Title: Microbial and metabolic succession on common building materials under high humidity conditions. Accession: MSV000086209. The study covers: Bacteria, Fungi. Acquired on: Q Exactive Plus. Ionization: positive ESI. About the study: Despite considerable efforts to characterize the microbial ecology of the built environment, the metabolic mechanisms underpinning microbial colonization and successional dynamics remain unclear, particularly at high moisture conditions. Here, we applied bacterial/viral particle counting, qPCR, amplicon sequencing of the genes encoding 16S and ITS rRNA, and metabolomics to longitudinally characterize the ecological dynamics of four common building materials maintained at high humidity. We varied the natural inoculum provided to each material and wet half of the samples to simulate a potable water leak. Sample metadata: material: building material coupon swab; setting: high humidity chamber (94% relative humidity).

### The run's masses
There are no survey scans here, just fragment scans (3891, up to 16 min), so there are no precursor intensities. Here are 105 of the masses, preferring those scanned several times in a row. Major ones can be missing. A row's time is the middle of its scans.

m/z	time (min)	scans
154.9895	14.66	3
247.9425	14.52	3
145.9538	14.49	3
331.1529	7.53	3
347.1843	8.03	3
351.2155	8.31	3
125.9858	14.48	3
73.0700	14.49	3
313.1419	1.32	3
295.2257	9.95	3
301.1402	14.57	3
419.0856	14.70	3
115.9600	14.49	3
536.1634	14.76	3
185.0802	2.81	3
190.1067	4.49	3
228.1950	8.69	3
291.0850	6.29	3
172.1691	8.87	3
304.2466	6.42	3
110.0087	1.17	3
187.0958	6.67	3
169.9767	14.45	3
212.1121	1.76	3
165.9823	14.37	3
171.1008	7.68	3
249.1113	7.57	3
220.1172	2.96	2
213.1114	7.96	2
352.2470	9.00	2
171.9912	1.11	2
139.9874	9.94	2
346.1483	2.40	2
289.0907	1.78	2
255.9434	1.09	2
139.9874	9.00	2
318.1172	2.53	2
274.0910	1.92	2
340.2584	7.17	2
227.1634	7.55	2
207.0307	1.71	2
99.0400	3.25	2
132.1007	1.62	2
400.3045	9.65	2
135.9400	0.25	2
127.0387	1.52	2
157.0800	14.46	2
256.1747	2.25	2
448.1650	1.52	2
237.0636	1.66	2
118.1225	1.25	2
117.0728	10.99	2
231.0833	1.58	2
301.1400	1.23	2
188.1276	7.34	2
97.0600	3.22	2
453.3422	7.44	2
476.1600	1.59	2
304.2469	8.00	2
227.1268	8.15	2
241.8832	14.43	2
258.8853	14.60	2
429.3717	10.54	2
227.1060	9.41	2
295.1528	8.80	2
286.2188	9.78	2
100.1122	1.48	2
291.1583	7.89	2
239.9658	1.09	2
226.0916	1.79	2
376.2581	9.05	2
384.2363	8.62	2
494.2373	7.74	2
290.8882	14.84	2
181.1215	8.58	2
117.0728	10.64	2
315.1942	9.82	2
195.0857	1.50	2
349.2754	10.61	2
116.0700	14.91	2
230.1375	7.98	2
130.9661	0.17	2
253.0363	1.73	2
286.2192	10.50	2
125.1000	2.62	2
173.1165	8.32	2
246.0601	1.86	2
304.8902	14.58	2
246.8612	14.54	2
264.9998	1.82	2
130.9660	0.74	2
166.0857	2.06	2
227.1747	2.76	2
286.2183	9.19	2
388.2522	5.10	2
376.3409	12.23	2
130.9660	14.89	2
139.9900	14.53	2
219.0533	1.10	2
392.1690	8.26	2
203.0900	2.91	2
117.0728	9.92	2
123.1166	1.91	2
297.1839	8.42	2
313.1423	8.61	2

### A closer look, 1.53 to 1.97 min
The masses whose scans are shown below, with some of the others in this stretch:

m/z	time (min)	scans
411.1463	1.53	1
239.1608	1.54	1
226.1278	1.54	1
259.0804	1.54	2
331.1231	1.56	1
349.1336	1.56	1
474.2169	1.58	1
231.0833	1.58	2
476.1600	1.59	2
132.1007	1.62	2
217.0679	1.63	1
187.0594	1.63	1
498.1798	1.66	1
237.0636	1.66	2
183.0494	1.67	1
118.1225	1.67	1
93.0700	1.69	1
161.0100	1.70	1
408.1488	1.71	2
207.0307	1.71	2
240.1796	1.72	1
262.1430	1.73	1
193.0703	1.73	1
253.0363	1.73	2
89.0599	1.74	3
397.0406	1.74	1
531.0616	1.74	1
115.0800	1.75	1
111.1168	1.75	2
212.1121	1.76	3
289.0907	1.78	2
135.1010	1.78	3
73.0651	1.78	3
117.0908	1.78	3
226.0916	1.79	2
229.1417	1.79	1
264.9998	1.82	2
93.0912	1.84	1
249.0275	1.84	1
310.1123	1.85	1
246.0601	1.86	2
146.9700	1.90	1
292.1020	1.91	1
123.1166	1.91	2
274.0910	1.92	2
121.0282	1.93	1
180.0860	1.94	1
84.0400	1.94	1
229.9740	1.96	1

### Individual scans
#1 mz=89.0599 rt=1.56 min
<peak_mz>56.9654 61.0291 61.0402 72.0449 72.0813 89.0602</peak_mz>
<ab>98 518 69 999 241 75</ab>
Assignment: The ion is C4H9O2+. This scan alone may not settle the call. Much of the strong signal is not assigned to this ion.

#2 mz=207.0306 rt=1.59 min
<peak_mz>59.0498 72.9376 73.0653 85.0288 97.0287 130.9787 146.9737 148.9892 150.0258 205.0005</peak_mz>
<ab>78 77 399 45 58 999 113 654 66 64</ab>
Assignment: Probably not a sample metabolite as such: iron adduct ion, FeC6H15O4+. Confidence 0.92.

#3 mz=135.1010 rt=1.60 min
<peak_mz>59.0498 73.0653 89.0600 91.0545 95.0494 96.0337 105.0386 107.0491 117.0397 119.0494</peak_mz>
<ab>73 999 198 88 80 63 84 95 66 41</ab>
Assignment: Likely 2-(2-Ethoxyethoxy)ethanol, CCOCCOCCO (C6H14O3, [M+H]+). Confidence 0.73. Likely class: Organooxygen compounds. This scan alone may not settle the call.
Chance of each structure for C6H14O3 [M+H]+: 2-(2-Ethoxyethoxy)ethanol, CCOCCOCCO, p=0.73; something else, p=0.27
Peak assignments: 59.0498 C3H7O+ (loss of C3H8O2); 73.0653 C4H9O+ (loss of C2H6O2); 89.0600 C4H9O2+ (loss of C2H6O)

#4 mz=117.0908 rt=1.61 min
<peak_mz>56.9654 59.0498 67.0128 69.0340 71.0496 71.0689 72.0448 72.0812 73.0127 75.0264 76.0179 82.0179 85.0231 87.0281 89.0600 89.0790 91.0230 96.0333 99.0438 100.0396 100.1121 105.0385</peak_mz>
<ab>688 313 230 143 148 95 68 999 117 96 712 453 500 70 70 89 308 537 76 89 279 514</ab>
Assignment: Likely formula C6H12O2 ([M+H]+, ion C6H13O2+). Much of the strong signal is not assigned to this ion.

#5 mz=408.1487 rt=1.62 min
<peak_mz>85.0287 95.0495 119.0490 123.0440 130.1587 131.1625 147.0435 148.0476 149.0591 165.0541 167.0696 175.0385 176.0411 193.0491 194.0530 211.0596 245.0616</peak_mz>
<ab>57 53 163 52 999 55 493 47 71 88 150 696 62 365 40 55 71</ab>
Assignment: The ion is C16H26NO11+. Confidence 0.94. Likely class: Prenol lipids.
Peak assignments: 85.0287 C4H5O2+; 95.0495 C6H7O+; 119.0490 C8H7O+; 123.0440 C7H7O2+; 147.0435 C9H7O2+; 149.0591 C9H9O2+; 165.0541 C9H9O3+; 167.0696 C9H11O3+; 175.0385 C10H7O3+; 193.0491 C10H9O4+; 211.0596 C10H11O5+

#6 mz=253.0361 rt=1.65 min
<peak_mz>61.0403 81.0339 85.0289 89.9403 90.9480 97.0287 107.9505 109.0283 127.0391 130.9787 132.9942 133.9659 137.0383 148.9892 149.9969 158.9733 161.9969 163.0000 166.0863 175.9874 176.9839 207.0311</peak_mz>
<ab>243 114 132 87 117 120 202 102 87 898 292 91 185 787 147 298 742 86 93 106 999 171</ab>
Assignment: Probably not a sample metabolite as such: iron adduct ion, FeC7H17O6+. Confidence 0.79.

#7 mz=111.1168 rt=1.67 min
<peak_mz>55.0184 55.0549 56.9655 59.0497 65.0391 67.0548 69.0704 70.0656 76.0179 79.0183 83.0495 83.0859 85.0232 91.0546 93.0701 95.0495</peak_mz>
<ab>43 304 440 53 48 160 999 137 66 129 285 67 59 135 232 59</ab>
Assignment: Losses from the precursor: C3H6 to 69.0704, C4H8 to 55.0549. Low-mass fragments fit 83.0859 C6H11+, 69.0704 C5H9+, 67.0548 C5H7+, 55.0549 C4H7+.

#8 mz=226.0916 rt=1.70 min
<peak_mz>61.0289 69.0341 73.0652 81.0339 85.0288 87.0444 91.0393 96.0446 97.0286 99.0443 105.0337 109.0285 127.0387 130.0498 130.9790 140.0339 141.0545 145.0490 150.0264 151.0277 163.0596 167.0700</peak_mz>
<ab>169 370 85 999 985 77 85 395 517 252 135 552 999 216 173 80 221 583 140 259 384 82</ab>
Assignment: The ion is C7H16NO7+. Confidence 1.00.
Peak assignments: 61.0289 C2H5O2+; 69.0341 C4H5O+; 73.0652 C4H9O+; 81.0339 C5H5O+; 85.0288 C4H5O2+; 87.0444 C4H7O2+; 91.0393 C3H7O3+; 97.0286 C5H5O2+; 99.0443 C5H7O2+; 109.0285 C6H5O2+; 127.0387 C6H7O3+; 145.0490 C6H9O4+; 163.0596 C6H11O5+ (loss of CH5NO2)

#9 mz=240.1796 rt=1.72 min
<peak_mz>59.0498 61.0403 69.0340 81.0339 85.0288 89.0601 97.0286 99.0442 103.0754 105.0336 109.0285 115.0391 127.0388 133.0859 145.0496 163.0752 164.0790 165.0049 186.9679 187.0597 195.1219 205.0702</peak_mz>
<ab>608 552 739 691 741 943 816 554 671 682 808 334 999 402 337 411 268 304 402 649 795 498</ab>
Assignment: The ion is C10H26NO5+. Confidence 0.98. Likely class: Organooxygen compounds. This scan alone may not settle the call.
Peak assignments: 59.0498 C3H7O+; 69.0340 C4H5O+; 81.0339 C5H5O+; 85.0288 C4H5O2+; 89.0601 C4H9O2+; 97.0286 C5H5O2+; 99.0442 C5H7O2+; 103.0754 C5H11O2+; 115.0391 C5H7O3+; 195.1219 C8H19O5+ (loss of C2H7N)

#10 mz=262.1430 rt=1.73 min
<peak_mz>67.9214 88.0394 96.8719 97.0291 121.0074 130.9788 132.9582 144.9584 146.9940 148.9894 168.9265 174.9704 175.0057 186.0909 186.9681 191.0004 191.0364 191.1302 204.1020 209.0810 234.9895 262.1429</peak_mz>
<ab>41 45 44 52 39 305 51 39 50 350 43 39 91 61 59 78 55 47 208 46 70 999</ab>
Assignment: Best ion formula, uncertain: C15H20NO3+.

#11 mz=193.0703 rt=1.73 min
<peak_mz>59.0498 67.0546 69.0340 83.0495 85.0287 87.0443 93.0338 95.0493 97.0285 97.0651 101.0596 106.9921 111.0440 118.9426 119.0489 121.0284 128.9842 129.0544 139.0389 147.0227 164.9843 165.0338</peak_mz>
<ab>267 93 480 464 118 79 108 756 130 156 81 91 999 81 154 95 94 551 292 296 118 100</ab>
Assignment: Level 3: C7H12O6 | [M+H]+ | Quinic acid or isomer | O=C(O)C1(O)CC(O)C(O)C(O)C1. Belongs to Organic oxygen compounds / Organooxygen compounds.
Peak assignments: 67.0546 C5H7+; 69.0340 C4H5O+; 83.0495 C5H7O+; 85.0287 C4H5O2+; 93.0338 C6H5O+; 95.0493 C6H7O+; 97.0285 C5H5O2+; 101.0596 C5H9O2+ (loss of C2H4O4); 111.0440 C6H7O2+; 121.0284 C7H5O2+; 129.0544 C6H9O3+ (loss of CH2O2 + H2O); 139.0389 C7H7O3+ (loss of 3 H2O)

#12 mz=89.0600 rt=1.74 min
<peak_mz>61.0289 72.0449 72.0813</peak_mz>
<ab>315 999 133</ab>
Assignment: The ion is C4H9O2+. This scan alone may not settle the call. Much of the strong signal is not assigned to this ion.

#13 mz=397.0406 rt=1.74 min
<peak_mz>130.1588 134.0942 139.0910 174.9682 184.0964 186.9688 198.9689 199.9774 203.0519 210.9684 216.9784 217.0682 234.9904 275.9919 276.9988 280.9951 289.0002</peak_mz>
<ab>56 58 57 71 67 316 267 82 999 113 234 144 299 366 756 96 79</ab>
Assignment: Losses from the precursor: C6H10O5 to 234.9904, C6H12O6 to 216.9784. Low-mass fragments fit 130.1588 C8H20N+.

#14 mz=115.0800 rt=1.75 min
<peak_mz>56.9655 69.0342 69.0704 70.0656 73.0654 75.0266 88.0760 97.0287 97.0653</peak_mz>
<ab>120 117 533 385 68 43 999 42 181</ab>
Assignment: No confident match or formula.

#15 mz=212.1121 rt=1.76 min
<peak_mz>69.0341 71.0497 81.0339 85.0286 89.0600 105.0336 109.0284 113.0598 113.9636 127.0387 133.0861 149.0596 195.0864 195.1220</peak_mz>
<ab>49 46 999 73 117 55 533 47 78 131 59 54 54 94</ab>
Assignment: [M+NH4]+ of C7H14O6; probably Quebrachitol, COC1C(O)C(O)C(O)C(O)C1O or a near isomer. Confidence 0.75.
Chance of each structure for C7H14O6 [M+NH4]+: Quebrachitol, COC1C(O)C(O)C(O)C(O)C1O, p=0.41; something else, p=0.59
Peak assignments: 69.0341 C4H5O+; 71.0497 C4H7O+; 81.0339 C5H5O+; 85.0286 C4H5O2+; 89.0600 C4H9O2+; 105.0336 C7H5O+; 109.0284 C6H5O2+; 113.0598 C6H9O2+; 127.0387 C6H7O3+; 133.0861 C6H13O3+ (loss of CH5NO3); 195.0864 C7H15O6+ (loss of NH3)

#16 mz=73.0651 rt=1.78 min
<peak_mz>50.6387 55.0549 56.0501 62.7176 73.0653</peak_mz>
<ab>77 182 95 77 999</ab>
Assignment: Likely formula C4H8O ([M+H]+, ion C4H9O+).

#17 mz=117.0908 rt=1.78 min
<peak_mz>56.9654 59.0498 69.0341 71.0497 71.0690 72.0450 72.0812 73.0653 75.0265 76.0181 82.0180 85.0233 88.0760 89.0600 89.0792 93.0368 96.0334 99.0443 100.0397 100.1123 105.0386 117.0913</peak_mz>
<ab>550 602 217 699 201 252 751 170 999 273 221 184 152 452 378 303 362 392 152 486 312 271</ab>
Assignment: Best ion formula, uncertain: C6H13O2+. Much of the strong signal is not assigned to this ion.

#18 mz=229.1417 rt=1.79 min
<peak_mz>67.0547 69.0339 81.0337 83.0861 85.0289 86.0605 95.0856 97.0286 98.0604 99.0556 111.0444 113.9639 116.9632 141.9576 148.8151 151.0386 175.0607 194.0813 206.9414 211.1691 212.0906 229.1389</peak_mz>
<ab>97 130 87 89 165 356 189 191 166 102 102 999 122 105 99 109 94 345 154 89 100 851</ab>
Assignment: Low-mass fragments fit 97.0286 C5H5O2+, 95.0856 C7H11+, 81.0337 C5H5O+.

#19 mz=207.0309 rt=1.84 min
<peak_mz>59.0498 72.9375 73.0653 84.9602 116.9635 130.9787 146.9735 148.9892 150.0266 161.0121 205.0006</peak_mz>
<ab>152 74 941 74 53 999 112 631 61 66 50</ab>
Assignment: Probably not a sample metabolite as such: iron adduct ion, FeC6H15O4+. Confidence 0.92.

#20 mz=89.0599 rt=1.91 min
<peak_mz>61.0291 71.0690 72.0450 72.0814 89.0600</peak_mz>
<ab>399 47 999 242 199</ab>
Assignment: The ion is C4H9O2+. This scan alone may not settle the call. Much of the strong signal is not assigned to this ion.

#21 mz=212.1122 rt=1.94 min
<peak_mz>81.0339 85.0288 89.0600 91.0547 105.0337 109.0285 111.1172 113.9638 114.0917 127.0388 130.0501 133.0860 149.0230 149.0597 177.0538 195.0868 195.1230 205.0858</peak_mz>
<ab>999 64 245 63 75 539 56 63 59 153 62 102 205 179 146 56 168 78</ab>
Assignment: [M+NH4]+ of C7H14O6; probably Quebrachitol, COC1C(O)C(O)C(O)C(O)C1O or a near isomer. Confidence 0.73.
Chance of each structure for C7H14O6 [M+NH4]+: Quebrachitol, COC1C(O)C(O)C(O)C(O)C1O, p=0.40; something else, p=0.60
Peak assignments: 81.0339 C5H5O+; 85.0288 C4H5O2+; 89.0600 C4H9O2+; 105.0337 C7H5O+; 109.0285 C6H5O2+; 127.0388 C6H7O3+; 133.0860 C6H13O3+ (loss of CH5NO3); 195.0868 C7H15O6+ (loss of NH3)

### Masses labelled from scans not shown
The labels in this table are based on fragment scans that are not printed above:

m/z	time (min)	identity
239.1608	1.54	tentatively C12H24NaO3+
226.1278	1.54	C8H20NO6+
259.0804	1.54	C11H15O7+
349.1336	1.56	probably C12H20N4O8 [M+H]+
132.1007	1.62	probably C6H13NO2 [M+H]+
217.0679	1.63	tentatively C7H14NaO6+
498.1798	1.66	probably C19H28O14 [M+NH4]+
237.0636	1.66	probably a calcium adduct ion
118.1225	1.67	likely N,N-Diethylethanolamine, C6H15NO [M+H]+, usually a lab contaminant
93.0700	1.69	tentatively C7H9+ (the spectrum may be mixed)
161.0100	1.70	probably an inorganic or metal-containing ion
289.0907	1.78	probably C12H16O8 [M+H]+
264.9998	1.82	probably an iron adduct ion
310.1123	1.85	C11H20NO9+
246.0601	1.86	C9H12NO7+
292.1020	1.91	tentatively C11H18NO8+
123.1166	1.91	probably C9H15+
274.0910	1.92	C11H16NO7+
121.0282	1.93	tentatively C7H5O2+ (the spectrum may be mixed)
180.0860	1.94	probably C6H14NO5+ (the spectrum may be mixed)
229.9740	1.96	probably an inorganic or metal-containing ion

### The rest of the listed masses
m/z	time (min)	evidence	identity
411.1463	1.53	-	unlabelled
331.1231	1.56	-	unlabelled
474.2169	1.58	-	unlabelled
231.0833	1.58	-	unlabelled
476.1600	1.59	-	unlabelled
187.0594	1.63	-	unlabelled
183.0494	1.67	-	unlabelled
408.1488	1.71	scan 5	C16H26NO11+
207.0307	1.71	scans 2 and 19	probably an iron adduct ion
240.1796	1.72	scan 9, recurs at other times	probably C10H26NO5+ (perhaps background, or a peak's tail)
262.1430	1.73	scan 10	tentatively C15H20NO3+
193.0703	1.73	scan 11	tentatively Quinic acid or an isomer, C7H12O6 [M+H]+
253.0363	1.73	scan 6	probably an iron adduct ion
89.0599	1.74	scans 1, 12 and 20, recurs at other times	probably C4H9O2+ (the spectrum may be mixed) (perhaps background, or a peak's tail)
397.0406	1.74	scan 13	unlabelled
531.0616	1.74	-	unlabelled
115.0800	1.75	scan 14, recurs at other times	unlabelled (perhaps background, or a peak's tail)
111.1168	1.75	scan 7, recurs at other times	unlabelled (perhaps background, or a peak's tail)
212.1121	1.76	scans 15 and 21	likely Quebrachitol or an isomer, C7H14O6 [M+NH4]+
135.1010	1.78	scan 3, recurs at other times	likely 2-(2-Ethoxyethoxy)ethanol, C6H14O3 [M+H]+, usually a lab contaminant (perhaps background, or a peak's tail)
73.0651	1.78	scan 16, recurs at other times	probably C4H8O [M+H]+ (perhaps background, or a peak's tail)
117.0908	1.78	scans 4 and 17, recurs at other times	probably C6H12O2 [M+H]+ (the spectrum may be mixed) (perhaps background, or a peak's tail)
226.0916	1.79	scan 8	C7H16NO7+
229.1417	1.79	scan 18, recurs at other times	unlabelled (perhaps background, or a peak's tail)
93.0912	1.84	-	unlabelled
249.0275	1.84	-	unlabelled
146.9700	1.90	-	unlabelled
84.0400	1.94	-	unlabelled